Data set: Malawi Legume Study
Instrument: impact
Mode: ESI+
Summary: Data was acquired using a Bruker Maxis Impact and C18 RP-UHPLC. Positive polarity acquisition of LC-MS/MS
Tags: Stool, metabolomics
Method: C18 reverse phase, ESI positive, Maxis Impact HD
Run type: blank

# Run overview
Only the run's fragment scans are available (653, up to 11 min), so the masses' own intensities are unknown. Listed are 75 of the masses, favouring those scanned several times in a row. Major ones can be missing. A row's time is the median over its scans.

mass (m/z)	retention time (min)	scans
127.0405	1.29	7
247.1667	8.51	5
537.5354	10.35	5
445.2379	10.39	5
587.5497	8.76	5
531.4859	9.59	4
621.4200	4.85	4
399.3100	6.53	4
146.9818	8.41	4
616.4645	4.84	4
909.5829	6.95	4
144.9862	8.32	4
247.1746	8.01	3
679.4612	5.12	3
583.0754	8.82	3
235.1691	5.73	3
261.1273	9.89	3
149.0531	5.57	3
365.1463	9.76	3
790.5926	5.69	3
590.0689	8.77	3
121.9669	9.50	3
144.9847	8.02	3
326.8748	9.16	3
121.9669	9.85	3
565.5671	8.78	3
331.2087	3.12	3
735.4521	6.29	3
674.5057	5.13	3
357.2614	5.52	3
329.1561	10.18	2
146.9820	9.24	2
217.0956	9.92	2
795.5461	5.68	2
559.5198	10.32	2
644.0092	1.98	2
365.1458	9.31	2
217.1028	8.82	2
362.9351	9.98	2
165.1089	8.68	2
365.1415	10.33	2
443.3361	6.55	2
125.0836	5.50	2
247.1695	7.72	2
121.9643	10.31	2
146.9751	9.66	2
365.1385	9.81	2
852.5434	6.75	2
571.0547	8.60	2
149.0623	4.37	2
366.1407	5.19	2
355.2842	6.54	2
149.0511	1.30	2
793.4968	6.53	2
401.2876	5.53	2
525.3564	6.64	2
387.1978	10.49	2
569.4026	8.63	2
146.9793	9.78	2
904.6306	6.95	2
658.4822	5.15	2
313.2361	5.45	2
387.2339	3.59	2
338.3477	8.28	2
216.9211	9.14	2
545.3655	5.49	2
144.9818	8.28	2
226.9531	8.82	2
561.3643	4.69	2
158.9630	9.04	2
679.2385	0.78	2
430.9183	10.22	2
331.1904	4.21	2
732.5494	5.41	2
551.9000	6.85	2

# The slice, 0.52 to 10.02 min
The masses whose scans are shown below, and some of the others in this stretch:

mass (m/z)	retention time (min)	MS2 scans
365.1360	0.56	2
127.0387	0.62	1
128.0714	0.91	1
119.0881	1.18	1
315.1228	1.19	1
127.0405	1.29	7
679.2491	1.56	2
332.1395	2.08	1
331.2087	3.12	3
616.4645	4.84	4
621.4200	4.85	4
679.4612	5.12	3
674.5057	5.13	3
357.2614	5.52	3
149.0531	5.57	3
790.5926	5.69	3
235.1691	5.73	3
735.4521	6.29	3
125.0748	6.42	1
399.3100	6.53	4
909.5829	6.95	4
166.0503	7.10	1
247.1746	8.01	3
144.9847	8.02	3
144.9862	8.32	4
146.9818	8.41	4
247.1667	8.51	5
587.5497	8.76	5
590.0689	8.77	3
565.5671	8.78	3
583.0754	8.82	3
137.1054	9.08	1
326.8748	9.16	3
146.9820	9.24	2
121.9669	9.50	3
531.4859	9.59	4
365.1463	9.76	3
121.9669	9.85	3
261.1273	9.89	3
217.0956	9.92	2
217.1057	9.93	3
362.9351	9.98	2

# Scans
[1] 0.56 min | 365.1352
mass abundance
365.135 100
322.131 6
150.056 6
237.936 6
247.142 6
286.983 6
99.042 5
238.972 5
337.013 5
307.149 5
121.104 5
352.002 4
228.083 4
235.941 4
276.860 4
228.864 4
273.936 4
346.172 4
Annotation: Tentative composition C20H22NaO5+. This ion alone may not settle the call.

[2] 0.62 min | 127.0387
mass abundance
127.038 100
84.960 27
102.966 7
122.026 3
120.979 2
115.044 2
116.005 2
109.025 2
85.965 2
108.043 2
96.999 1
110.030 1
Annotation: Tentative composition C6H7O3+. This scan alone may not settle the call.

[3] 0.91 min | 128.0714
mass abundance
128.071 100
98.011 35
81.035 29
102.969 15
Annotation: Tentative composition C6H10NO2+. This scan alone may not settle the call.

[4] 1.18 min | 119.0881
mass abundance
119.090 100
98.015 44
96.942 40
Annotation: Tentative composition C6H15S+. This scan alone may not settle the call.

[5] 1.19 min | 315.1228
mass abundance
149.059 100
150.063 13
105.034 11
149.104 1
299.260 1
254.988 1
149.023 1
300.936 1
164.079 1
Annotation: [M+H]+ of C18H18O5, probably Diethylene glycol dibenzoate, O=C(OCCOCCOC(=O)c1ccccc1)c1ccccc1. (p = 0.84).
Peak formulas, by exact mass: 149.059 C9H9O2+ (piece *CCOC(=O)c1ccccc1); 105.034 C7H5O+ benzoyl
Chance of each structure for C18H18O5 [M+H]+: Diethylene glycol dibenzoate, O=C(OCCOCCOC(=O)c1ccccc1)c1ccccc1, p=0.84; something else, p=0.16

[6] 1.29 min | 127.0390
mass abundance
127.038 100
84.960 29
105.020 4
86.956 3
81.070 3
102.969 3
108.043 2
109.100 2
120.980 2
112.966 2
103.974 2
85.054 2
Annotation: Tentative composition C6H7O3+. This scan alone may not settle the call.

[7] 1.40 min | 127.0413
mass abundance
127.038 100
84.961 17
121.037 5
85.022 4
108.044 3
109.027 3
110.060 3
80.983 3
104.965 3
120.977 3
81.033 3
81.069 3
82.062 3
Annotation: Reads as inorganic or metal-containing ion. This scan alone may not settle the call. (p = 0.73)

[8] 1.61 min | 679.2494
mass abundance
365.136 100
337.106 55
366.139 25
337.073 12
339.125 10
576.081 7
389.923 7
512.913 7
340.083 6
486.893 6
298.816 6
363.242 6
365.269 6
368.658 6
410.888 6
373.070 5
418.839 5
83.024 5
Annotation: Tentative composition C35H35N8O5S+. This scan alone may not settle the call. (p = 0.70).
Peak formulas, by exact mass: 83.024 C3H3N2O+
Chance of each structure for C35H34N8O5S [M+H]+: [C-]#[N+]C(=Cc1cc2c(s1)-c1ccc(N(C)CCOC(=O)NCc3ccc(COc4nc(N)nc5nc[nH]c45)cc3)cc1C2(C)C)C(=O)OC, p=0.15; COC(=O)C(C#N)=Cc1cc2c(s1)-c1ccc(N(C)CCOC(=O)NCc3ccc(COc4nc(N)nc5nc[nH]c45)cc3)cc1C2(C)C, p=0.09; something else, p=0.76

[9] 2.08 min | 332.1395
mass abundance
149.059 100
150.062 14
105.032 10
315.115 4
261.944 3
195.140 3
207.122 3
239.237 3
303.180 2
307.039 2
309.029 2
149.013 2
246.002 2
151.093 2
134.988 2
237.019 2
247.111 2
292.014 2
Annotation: Formula: undetermined. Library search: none.

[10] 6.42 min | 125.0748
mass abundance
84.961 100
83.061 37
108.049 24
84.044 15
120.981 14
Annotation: Losses from the precursor: NH3 to 108.049. Formula: undetermined. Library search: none.

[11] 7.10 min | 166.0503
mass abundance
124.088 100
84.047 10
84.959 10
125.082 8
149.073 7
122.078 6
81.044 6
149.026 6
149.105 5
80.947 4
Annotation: Tentative composition C8H8NO3+. The call may need more than this one scan.

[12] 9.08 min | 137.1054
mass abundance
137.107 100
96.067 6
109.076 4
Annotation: C8H13N2+; most likely C8H12N2 as [M+H]+. No structure assigned. (p = 0.83).
Peak formulas, by exact mass: 137.107 precursor; 109.076 C6H9N2+ (loss of C2H4)

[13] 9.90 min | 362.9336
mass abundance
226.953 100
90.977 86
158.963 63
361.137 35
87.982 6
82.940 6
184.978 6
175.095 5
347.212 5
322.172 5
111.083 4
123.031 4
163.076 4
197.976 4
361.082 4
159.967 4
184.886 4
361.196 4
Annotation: Reads as inorganic or metal-containing ion. (p = 0.80)

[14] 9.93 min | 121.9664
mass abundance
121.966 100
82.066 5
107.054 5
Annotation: Reads as inorganic or metal-containing ion. This scan alone may not settle the call. (p = 0.51)

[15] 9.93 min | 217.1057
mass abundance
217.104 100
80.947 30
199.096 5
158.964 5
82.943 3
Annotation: Reads as inorganic or metal-containing ion. This scan alone may not settle the call. (p = 0.63)

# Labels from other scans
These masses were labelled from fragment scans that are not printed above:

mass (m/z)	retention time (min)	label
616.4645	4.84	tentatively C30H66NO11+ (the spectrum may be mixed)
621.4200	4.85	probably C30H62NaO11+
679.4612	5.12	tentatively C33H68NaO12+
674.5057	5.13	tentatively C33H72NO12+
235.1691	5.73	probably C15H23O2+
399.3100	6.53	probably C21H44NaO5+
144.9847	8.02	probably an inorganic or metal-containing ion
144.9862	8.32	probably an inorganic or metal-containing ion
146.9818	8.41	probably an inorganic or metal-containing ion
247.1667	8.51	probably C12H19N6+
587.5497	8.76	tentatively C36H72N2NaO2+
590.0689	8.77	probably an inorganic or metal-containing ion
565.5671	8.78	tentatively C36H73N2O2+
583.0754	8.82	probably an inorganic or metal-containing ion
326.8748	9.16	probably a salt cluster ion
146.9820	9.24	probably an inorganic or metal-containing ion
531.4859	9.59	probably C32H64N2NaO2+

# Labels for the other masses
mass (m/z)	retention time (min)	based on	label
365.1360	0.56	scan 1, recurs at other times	tentatively C20H22NaO5+ (perhaps background, or a peak's tail)
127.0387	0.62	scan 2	tentatively C6H7O3+
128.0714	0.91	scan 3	tentatively C6H10NO2+
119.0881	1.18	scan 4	tentatively C6H15S+
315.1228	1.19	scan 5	likely Diethylene glycol dibenzoate, C18H18O5 [M+H]+, usually a lab contaminant
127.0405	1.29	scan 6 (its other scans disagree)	tentatively C6H7O3+
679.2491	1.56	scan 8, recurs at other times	tentatively C35H35N8O5S+ (perhaps background, or a peak's tail)
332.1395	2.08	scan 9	unknown
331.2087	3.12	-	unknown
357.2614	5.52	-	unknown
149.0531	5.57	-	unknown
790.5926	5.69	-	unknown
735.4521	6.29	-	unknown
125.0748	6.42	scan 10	unknown
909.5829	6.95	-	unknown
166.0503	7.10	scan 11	tentatively C8H8NO3+
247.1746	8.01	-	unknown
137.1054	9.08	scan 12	probably C8H12N2 [M+H]+
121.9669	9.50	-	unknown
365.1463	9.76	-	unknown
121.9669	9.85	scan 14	probably an inorganic or metal-containing ion
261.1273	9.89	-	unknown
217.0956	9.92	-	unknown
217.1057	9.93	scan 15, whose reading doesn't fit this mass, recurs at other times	unknown (perhaps background, or a peak's tail)
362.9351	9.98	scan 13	probably an inorganic or metal-containing ion